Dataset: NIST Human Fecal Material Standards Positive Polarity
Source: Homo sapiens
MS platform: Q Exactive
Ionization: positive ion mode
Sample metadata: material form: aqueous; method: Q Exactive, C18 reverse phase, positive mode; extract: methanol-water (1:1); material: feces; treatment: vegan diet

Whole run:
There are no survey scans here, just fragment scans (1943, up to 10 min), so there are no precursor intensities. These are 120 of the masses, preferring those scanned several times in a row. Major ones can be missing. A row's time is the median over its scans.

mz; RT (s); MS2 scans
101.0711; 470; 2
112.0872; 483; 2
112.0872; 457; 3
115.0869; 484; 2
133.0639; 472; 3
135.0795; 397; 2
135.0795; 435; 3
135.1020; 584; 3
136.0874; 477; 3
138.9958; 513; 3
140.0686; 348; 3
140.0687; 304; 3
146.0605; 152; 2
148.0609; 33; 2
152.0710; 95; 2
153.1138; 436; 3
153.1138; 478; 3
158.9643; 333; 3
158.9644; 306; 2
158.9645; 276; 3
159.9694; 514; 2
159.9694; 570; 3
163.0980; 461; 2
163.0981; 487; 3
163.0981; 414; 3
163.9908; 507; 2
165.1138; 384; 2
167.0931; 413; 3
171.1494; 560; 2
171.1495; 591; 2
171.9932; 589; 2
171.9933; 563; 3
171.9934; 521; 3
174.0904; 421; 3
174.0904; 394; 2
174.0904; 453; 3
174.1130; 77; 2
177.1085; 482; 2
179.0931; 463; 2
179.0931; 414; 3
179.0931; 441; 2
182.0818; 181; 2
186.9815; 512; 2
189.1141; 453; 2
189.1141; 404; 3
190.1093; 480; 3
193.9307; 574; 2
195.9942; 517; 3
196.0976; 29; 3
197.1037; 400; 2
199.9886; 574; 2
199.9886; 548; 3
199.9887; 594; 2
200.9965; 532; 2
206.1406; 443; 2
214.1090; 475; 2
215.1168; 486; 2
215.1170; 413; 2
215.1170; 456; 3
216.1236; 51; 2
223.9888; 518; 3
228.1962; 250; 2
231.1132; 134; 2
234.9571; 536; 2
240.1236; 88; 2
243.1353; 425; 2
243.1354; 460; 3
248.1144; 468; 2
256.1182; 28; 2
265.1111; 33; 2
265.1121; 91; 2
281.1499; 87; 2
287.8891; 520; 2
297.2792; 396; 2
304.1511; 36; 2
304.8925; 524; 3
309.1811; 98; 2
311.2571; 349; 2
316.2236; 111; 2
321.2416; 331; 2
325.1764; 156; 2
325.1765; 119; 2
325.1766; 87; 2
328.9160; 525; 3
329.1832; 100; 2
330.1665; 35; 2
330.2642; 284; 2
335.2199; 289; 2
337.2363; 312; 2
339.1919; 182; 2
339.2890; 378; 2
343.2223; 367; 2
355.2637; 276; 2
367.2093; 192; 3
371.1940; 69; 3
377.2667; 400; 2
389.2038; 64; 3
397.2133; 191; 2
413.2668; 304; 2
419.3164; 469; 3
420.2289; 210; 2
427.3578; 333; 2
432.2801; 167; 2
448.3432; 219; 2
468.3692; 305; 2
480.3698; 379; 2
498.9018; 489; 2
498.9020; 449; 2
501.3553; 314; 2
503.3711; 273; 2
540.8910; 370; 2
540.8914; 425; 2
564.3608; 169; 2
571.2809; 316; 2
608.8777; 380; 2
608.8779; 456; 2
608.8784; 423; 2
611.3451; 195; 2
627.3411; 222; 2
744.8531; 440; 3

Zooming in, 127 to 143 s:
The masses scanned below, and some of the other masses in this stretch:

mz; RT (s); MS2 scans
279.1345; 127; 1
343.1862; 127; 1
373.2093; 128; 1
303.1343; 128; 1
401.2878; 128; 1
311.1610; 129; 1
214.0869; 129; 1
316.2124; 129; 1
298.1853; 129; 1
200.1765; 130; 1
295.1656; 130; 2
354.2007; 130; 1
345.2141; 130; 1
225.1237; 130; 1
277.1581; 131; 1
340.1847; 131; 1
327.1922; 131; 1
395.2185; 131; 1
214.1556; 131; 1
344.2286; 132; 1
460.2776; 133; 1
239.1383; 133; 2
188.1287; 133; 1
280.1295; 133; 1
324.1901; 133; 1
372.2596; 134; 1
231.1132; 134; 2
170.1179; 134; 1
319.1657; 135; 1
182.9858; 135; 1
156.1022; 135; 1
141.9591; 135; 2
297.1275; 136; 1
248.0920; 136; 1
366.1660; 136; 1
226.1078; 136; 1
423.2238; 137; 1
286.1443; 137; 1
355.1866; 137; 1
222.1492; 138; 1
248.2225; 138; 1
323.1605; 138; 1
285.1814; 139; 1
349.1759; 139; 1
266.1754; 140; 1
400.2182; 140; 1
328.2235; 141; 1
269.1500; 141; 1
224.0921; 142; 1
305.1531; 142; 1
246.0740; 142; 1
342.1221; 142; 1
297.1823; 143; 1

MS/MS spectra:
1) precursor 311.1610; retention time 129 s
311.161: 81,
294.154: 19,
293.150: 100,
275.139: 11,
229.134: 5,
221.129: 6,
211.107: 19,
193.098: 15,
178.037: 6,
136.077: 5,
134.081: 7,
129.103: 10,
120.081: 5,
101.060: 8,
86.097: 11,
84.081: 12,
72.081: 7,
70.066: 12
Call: Best ion formula, uncertain: C15H23N2O5+.
Peak assignments: 70.066 = C4H8N+; 72.081 = C4H10N+; 84.081 = C5H10N+; 86.097 = C5H12N+; 101.060 = C5H9O2+; 120.081 = C8H10N+; 129.103 = C6H13N2O+; 134.081 = C5H12NO3+; 136.077 = C8H10NO+; 193.098 = C10H13N2O2+; 221.129 = C12H17N2O2+ (C3H6O3 lost); 229.134 = C14H17N2O+; 275.139 = C15H19N2O3+ (2 H2O lost); 293.150 = C15H21N2O4+ (H2O lost); 311.161 = C15H23N2O5+ (precursor)

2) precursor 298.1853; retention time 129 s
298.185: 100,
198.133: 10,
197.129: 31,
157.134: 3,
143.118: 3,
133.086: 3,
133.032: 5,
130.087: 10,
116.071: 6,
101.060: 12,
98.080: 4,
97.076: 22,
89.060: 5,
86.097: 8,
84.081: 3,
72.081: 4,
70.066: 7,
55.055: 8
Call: Small ions: 157.134 C8H17N2O+, 143.118 C7H15N2O+, 133.086 C6H13O3+, 130.087 C6H12NO2+, 116.071 C5H10NO2+, 101.060 C5H9O2+, 97.076 C5H9N2+, 89.060 C4H9O2+, 86.097 C5H12N+, 84.081 C5H10N+, 72.081 C4H10N+, 70.066 C4H8N+, 55.055 C4H7+. Often a marker: 89.060 (polyethylene glycol unit), 86.097 (leucine or isoleucine immonium), 70.066 (proline immonium); isomers are possible.

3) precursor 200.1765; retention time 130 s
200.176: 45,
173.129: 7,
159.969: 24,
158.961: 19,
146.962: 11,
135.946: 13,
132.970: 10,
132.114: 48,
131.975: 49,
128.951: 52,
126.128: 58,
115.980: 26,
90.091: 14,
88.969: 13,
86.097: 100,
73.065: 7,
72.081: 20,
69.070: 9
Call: Best ion formula, uncertain: C10H22N3O+.
Peak assignments: 69.070 = C5H9+; 72.081 = C4H10N+; 73.065 = C4H9O+; 86.097 = C5H12N+; 90.091 = C4H12NO+; 126.128 = C8H16N+ (C2H6N2O lost); 132.114 = C5H14N3O+ (C5H8 lost); 200.176 = C10H22N3O+ (precursor)
Ranked candidates for C10H21N3O [M+H]+: CC(C)=CCN(CCCCO)C(=N)N (in silico): 12%; not listed: 88%

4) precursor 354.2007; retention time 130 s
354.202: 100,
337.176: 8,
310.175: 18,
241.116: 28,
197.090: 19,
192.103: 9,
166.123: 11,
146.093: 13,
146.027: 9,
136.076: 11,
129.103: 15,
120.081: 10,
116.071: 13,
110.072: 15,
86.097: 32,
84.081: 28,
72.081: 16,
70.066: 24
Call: [M+Na]+ of C15H29N3O5; a weak lead is Val-Thr-Ile, CCC(C)C(NC(=O)C(NC(=O)C(N)C(C)C)C(C)O)C(=O)O or something close to it. Another ion of the same compound would help confirm this.
Peak assignments: 70.066 = C4H8N+; 72.081 = C4H10N+; 84.081 = C5H10N+; 86.097 = C5H12N+; 110.072 = C5H8N3+; 116.071 = C5H10NO2+; 120.081 = C8H10N+; 129.103 = C6H13N2O+; 136.076 = C8H10NO+; 146.093 = C5H12N3O2+; 166.123 = C10H16NO+; 192.103 = C11H14NO2+; 197.090 = C7H14N2NaO3+; 241.116 = C9H18N2NaO4+; 310.175 = C13H25N3NaO4+ (C2H4O lost); 354.202 = C15H29N3NaO5+ (precursor)

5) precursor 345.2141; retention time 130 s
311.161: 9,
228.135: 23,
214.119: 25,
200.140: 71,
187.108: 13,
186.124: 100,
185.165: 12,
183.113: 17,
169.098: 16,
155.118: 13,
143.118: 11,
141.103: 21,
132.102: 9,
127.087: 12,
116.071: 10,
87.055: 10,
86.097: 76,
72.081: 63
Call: Likely formula C15H28N4O5 ([M+H]+, ion C15H29N4O5+).
Peak assignments: 72.081 = C4H10N+; 86.097 = C5H12N+; 87.055 = C3H7N2O+; 116.071 = C5H10NO2+; 127.087 = C6H11N2O+; 132.102 = C6H14NO2+; 141.103 = C7H13N2O+; 143.118 = C7H15N2O+; 155.118 = C8H15N2O+; 169.098 = C8H13N2O2+; 183.113 = C9H15N2O2+; 185.165 = C10H21N2O+; 186.124 = C8H16N3O2+; 187.108 = C8H15N2O3+; 200.140 = C9H18N3O2+; 214.119 = C9H16N3O3+; 228.135 = C10H18N3O3+

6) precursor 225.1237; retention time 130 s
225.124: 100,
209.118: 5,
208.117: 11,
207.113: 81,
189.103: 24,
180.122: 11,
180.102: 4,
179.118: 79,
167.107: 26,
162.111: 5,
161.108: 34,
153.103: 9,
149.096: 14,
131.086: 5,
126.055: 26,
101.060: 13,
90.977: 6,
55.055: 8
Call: The ion is C11H17N2O3+.
Peak assignments: 55.055 = C4H7+; 101.060 = C5H9O2+; 126.055 = C6H8NO2+ (C5H9NO lost); 131.086 = C10H11+ (CH6N2O3 lost); 149.096 = C10H13O+ (CH4N2O2 lost); 153.103 = C8H13N2O+ (C3H4O2 lost); 161.108 = C10H13N2+ (CH2O2 + H2O lost); 167.107 = C10H15O2+ (CH2N2O lost); 179.118 = C10H15N2O+ (CH2O2 lost); 180.102 = C10H14NO2+ (CH3NO lost); 189.103 = C11H13N2O+ (2 H2O lost); 207.113 = C11H15N2O2+ (H2O lost); 225.124 = C11H17N2O3+ (precursor)

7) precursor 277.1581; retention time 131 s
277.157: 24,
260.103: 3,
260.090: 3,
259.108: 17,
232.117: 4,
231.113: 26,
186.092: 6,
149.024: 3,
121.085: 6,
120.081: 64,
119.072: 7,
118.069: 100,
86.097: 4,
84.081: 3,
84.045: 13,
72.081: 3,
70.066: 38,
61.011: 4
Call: Likely formula C12H24N2O3S ([M+H]+, ion C12H25N2O3S+). Likely class: Carboxylic acids and derivatives.
Peak assignments: 70.066 = C4H8N+; 84.045 = C4H6NO+; 118.069 = C5H12NS+; 120.081 = C8H10N+; 277.157 = C12H25N2O3S+ (precursor)
Ranked candidates for C12H24N2O3S [M+H]+: CCC(C)C(NC(=O)C(CCSC)NC)C(=O)O (in silico): 15%; CNC(CCSC)C(=O)NC(CC(C)C)C(=O)O (in silico): 4%; not listed: 81%

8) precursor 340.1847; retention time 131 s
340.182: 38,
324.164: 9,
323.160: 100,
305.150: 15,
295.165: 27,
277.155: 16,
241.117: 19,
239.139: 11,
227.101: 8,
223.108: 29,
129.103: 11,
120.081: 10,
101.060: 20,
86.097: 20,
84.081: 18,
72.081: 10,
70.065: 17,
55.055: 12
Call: Likely formula C14H27N3O5 ([M+Na]+, ion C14H27N3NaO5+).
Peak assignments: 55.055 = C4H7+; 70.065 = C4H8N+; 72.081 = C4H10N+; 84.081 = C5H10N+; 86.097 = C5H12N+; 101.060 = C5H9O2+; 120.081 = C8H10N+; 129.103 = C6H13N2O+; 223.108 = C11H15N2O3+; 227.101 = C8H16N2NaO4+; 239.139 = C12H19N2O3+; 241.117 = C9H18N2NaO4+ (C5H9NO lost); 340.182 = C14H27N3NaO5+ (precursor)

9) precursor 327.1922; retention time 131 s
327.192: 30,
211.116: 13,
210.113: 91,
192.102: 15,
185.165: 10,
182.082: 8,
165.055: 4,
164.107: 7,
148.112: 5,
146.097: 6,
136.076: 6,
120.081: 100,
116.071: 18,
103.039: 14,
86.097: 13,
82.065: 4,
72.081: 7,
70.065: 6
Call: Best ion formula, uncertain: C16H27N2O5+.
Peak assignments: 70.065 = C4H8N+; 72.081 = C4H10N+; 82.065 = C5H8N+; 86.097 = C5H12N+; 103.039 = C4H7O3+; 116.071 = C5H10NO2+; 120.081 = C8H10N+; 136.076 = C8H10NO+; 146.097 = C10H12N+; 148.112 = C10H14N+; 164.107 = C10H14NO+; 165.055 = C9H9O3+; 182.082 = C9H12NO3+; 185.165 = C10H21N2O+; 192.102 = C11H14NO2+; 210.113 = C11H16NO3+; 327.192 = C16H27N2O5+ (precursor)

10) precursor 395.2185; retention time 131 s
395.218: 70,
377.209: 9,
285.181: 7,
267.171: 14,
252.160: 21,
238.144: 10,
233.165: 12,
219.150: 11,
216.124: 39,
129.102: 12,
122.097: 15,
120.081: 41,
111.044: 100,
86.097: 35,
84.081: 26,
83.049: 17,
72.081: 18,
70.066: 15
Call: Likely formula C20H30N2O6 ([M+H]+, ion C20H31N2O6+).
Peak assignments: 70.066 = C4H8N+; 72.081 = C4H10N+; 83.049 = C5H7O+; 84.081 = C5H10N+; 86.097 = C5H12N+; 111.044 = C6H7O2+; 120.081 = C8H10N+; 122.097 = C8H12N+; 129.102 = C6H13N2O+; 216.124 = C10H18NO4+; 219.150 = C13H19N2O+; 233.165 = C14H21N2O+; 238.144 = C13H20NO3+; 252.160 = C14H22NO3+; 267.171 = C14H23N2O3+; 285.181 = C14H25N2O4+; 377.209 = C20H29N2O5+ (H2O lost); 395.218 = C20H31N2O6+ (precursor)

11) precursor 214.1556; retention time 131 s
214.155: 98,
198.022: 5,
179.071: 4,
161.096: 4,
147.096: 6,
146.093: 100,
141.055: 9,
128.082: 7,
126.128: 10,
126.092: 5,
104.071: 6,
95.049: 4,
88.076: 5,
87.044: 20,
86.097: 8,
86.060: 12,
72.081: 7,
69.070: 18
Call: Likely formula C10H19N3O2 ([M+H]+, ion C10H20N3O2+).
Peak assignments: 69.070 = C5H9+; 72.081 = C4H10N+; 86.060 = C4H8NO+; 86.097 = C5H12N+; 87.044 = C4H7O2+; 88.076 = C4H10NO+; 95.049 = C6H7O+; 104.071 = C4H10NO2+; 126.092 = C7H12NO+ (C3H8N2O lost); 126.128 = C8H16N+ (C2H4N2O2 lost); 128.082 = C5H10N3O+ (C5H10O lost); 146.093 = C5H12N3O2+ (C5H8 lost); 214.155 = C10H20N3O2+ (precursor)
Ranked candidates for C10H19N3O2 [M+H]+: N-(3-carboxypropyl)-N-(3-methyl-2-butenyl) guanidine, CC(C)=CCN(CCCC(=O)O)C(=N)N: 19%; CC(C)=CCNC(N)=NCCCC(=O)O: 9%; CC(C)=CCOC(=O)CCCN=C(N)N (in silico): 8%; not listed: 64%

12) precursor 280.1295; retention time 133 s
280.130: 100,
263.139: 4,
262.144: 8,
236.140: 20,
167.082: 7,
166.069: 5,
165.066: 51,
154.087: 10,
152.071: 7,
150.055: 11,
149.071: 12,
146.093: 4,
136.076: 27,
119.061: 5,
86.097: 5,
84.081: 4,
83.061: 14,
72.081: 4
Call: Best ion formula, uncertain: C13H18N3O4+. This spectrum alone may not be enough to confirm it.
Peak assignments: 72.081 = C4H10N+; 83.061 = C4H7N2+; 84.081 = C5H10N+; 86.097 = C5H12N+; 119.061 = C7H7N2+; 136.076 = C8H10NO+; 146.093 = C5H12N3O2+; 149.071 = C8H9N2O+; 150.055 = C8H8NO2+; 152.071 = C8H10NO2+; 154.087 = C8H12NO2+; 165.066 = C8H9N2O2+; 167.082 = C8H11N2O2+; 236.140 = C12H18N3O2+ (CO2 lost); 280.130 = C13H18N3O4+ (precursor)
Ranked candidates for C13H17N3O4 [M+H]+: asparaginyl-phenylalanine, NC(=O)CC(N)C(=O)NC(Cc1ccccc1)C(=O)O: 26%; not listed: 74%

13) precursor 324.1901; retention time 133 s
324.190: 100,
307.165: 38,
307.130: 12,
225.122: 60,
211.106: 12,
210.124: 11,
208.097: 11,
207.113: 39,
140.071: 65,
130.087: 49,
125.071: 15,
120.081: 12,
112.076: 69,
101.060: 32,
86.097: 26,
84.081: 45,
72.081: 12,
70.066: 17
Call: Best ion formula, uncertain: C14H27N3NaO4+.
Peak assignments: 70.066 = C4H8N+; 72.081 = C4H10N+; 84.081 = C5H10N+; 86.097 = C5H12N+; 101.060 = C5H9O2+; 112.076 = C6H10NO+; 120.081 = C8H10N+; 125.071 = C6H9N2O+; 130.087 = C6H12NO2+; 140.071 = C7H10NO2+; 207.113 = C11H15N2O2+; 208.097 = C11H14NO3+; 210.124 = C10H16N3O2+; 211.106 = C8H16N2NaO3+; 225.122 = C9H18N2NaO3+ (C5H9NO lost); 324.190 = C14H27N3NaO4+ (precursor)

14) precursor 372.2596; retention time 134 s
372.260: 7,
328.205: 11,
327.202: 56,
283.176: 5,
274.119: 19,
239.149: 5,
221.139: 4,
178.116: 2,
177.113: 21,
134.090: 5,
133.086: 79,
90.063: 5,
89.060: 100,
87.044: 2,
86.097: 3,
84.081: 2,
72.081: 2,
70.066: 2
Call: Likely formula C16H34O8 ([M+NH4]+, ion C16H38NO8+). Likely class: Organooxygen compounds.
Peak assignments: 89.060 = C4H9O2+; 133.086 = C6H13O3+; 177.113 = C8H17O4+; 239.149 = C10H23O6+; 283.176 = C12H27O7+ (C4H11NO lost); 327.202 = C14H31O8+ (C2H7N lost); 372.260 = C16H38NO8+ (precursor)

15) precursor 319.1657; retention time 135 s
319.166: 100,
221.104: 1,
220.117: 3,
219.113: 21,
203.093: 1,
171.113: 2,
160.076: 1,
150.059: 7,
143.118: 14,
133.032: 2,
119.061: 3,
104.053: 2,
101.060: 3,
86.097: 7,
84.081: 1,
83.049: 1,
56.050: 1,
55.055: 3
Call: Best ion formula, uncertain: C17H23N2O4+.
Peak assignments: 55.055 = C4H7+; 56.050 = C3H6N+; 83.049 = C5H7O+; 86.097 = C5H12N+; 101.060 = C5H9O2+; 119.061 = C7H7N2+; 143.118 = C7H15N2O+; 171.113 = C8H15N2O2+; 219.113 = C12H15N2O2+; 319.166 = C17H23N2O4+ (precursor)
Ranked candidates for C17H23N2O4 [M]+: O=C(O)CCCCn1c[n+](CCCCC(=O)O)c2ccccc21 (in silico): 15%; not listed: 85%

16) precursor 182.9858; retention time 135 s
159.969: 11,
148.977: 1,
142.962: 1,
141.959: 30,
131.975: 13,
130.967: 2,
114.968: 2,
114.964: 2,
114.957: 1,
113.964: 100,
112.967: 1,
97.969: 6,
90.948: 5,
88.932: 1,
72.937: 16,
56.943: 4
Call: Reads as inorganic or metal-containing ion.

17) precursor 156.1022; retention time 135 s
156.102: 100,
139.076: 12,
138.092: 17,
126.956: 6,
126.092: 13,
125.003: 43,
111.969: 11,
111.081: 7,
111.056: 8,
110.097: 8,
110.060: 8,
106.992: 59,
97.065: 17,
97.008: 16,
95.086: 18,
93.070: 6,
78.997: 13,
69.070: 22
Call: Likely formula C8H13NO2 ([M+H]+, ion C8H14NO2+).

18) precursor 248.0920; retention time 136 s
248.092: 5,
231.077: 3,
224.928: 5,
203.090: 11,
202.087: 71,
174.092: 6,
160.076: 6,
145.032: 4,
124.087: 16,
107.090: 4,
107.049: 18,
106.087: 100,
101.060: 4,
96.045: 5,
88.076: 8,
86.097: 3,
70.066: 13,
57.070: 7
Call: Best ion formula, uncertain: C13H14NO4+.

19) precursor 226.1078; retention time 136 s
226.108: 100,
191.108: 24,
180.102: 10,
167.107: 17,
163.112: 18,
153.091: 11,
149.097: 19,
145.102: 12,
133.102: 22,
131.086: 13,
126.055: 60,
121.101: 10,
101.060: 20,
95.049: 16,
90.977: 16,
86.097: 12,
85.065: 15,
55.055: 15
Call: Likely formula C11H15NO4 ([M+H]+, ion C11H16NO4+).
Peak assignments: 55.055 = C4H7+; 85.065 = C5H9O+; 86.097 = C5H12N+; 95.049 = C6H7O+; 101.060 = C5H9O2+; 121.101 = C9H13+; 126.055 = C6H8NO2+; 131.086 = C10H11+ (CH5NO4 lost); 133.102 = C10H13+ (CH3NO4 lost); 149.097 = C10H13O+ (CH3NO3 lost); 153.091 = C9H13O2+ (C2H3NO2 lost); 167.107 = C10H15O2+ (CHNO2 lost); 180.102 = C10H14NO2+ (CH2O2 lost); 226.108 = C11H16NO4+ (precursor)

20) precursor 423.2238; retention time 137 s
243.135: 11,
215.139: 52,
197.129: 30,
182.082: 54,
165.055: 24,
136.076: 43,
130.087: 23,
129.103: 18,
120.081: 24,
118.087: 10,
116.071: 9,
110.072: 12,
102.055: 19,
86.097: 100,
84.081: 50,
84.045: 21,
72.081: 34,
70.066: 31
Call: [M+H]+ of C20H30N4O6; a weak lead is Gln-Leu-Tyr, CC(C)CC(NC(=O)C(N)CCC(N)=O)C(=O)NC(Cc1ccc(O)cc1)C(=O)O or something close to it. Likely class: Polypeptides.
Peak assignments: 70.066 = C4H8N+; 72.081 = C4H10N+; 84.045 = C4H6NO+; 84.081 = C5H10N+; 86.097 = C5H12N+; 102.055 = C4H8NO2+; 110.072 = C5H8N3+; 116.071 = C5H10NO2+; 118.087 = C5H12NO2+; 120.081 = C8H10N+; 129.103 = C6H13N2O+; 130.087 = C6H12NO2+; 136.076 = C8H10NO+; 165.055 = C9H9O3+; 182.082 = C9H12NO3+; 197.129 = C10H17N2O2+; 215.139 = C10H19N2O3+; 243.135 = C11H19N2O4+

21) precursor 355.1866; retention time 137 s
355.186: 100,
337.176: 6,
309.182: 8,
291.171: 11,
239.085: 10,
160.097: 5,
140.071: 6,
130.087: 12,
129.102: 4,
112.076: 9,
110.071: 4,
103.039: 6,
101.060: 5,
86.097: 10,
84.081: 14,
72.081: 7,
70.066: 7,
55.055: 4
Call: Best ion formula, uncertain: C17H27N2O6+. This scan alone may not settle the call.
Peak assignments: 55.055 = C4H7+; 70.066 = C4H8N+; 72.081 = C4H10N+; 84.081 = C5H10N+; 86.097 = C5H12N+; 101.060 = C5H9O2+; 103.039 = C4H7O3+; 112.076 = C6H10NO+; 129.102 = C6H13N2O+; 130.087 = C6H12NO2+; 140.071 = C7H10NO2+; 160.097 = C7H14NO3+; 291.171 = C16H23N2O3+ (CH2O2 + H2O lost); 309.182 = C16H25N2O4+ (CH2O2 lost); 337.176 = C17H25N2O5+ (H2O lost); 355.186 = C17H27N2O6+ (precursor)

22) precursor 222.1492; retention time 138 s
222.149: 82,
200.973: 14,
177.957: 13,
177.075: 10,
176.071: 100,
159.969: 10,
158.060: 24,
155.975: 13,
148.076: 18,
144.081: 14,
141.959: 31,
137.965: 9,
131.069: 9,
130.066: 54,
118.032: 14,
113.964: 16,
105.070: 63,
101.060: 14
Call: Best ion formula, uncertain: C13H20NO2+. Some main peaks are unassigned, so the spectrum may be mixed.

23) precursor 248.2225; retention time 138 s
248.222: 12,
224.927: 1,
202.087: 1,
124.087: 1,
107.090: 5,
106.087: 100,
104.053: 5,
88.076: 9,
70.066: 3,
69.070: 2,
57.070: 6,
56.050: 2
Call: Likely formula C13H29NO3 ([M+H]+, ion C13H30NO3+). Likely class: Organonitrogen compounds.
Peak assignments: 57.070 = C4H9+; 88.076 = C4H10NO+; 106.087 = C4H12NO2+; 248.222 = C13H30NO3+ (precursor)

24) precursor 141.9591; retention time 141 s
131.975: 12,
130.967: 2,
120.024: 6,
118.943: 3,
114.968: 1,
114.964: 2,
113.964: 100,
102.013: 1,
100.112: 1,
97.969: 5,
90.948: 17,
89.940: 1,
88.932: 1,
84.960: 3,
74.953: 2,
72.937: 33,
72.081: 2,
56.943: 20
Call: Reads as inorganic or metal-containing ion.

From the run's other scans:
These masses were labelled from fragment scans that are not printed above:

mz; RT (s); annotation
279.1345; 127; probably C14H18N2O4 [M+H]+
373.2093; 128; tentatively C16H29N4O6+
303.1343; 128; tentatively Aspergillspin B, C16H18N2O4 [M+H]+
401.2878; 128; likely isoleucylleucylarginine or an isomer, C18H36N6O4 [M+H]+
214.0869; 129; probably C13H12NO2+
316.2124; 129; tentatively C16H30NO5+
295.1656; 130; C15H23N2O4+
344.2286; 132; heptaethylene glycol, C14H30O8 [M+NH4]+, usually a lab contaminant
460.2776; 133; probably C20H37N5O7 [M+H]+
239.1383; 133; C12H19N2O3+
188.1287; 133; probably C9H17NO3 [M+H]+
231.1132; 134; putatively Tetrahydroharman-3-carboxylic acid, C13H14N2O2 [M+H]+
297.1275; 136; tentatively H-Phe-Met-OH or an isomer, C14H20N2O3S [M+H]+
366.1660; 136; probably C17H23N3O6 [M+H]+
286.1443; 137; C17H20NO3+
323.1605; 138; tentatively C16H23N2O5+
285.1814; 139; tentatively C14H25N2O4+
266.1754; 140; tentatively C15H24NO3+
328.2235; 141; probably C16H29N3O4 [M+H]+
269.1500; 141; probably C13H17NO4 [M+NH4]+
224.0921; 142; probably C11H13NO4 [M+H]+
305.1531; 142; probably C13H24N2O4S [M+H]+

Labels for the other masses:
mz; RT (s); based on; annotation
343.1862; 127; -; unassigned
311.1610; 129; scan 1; tentatively C15H23N2O5+
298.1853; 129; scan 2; unassigned
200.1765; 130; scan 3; tentatively C10H22N3O+
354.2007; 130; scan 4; tentatively Val-Thr-Ile or an isomer, C15H29N3O5 [M+Na]+
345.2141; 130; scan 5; probably C15H28N4O5 [M+H]+
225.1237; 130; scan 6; C11H17N2O3+
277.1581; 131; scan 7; probably C12H24N2O3S [M+H]+
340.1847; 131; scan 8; probably C14H27N3O5 [M+Na]+
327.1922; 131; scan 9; tentatively C16H27N2O5+
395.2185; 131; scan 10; probably C20H30N2O6 [M+H]+
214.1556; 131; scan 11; probably C10H19N3O2 [M+H]+
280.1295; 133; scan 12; tentatively C13H18N3O4+
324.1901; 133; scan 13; tentatively C14H27N3NaO4+
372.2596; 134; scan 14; probably C16H34O8 [M+NH4]+
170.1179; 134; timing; probably [M+H-H2O]+ of the molecule that gives 188.1287 (C9H17NO3)
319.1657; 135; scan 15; tentatively C17H23N2O4+
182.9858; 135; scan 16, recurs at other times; probably an inorganic or metal-containing ion (perhaps background, or a peak's tail)
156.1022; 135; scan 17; probably C8H13NO2 [M+H]+
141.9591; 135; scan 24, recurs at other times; probably an inorganic or metal-containing ion (perhaps background, or a peak's tail)
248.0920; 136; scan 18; tentatively C13H14NO4+
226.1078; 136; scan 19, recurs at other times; probably C11H15NO4 [M+H]+ (perhaps background, or a peak's tail)
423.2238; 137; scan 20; tentatively Gln-Leu-Tyr or an isomer, C20H30N4O6 [M+H]+
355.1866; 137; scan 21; tentatively C17H27N2O6+
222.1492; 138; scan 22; tentatively C13H20NO2+ (the spectrum may be mixed)
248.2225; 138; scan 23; probably C13H29NO3 [M+H]+
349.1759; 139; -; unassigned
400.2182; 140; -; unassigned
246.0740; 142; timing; probably [M+Na]+ of the molecule that gives 224.0921 (C11H13NO4)
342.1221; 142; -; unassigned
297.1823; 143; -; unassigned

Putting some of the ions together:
- At 133 s, 2 masses probably come from one molecule, C9H17NO3: 188.1287 [M+H]+ and 170.1179 [M+H-H2O]+.
- At 142 s, 2 masses probably come from one molecule, C11H13NO4: 224.0921 [M+H]+ and 246.0740 [M+Na]+.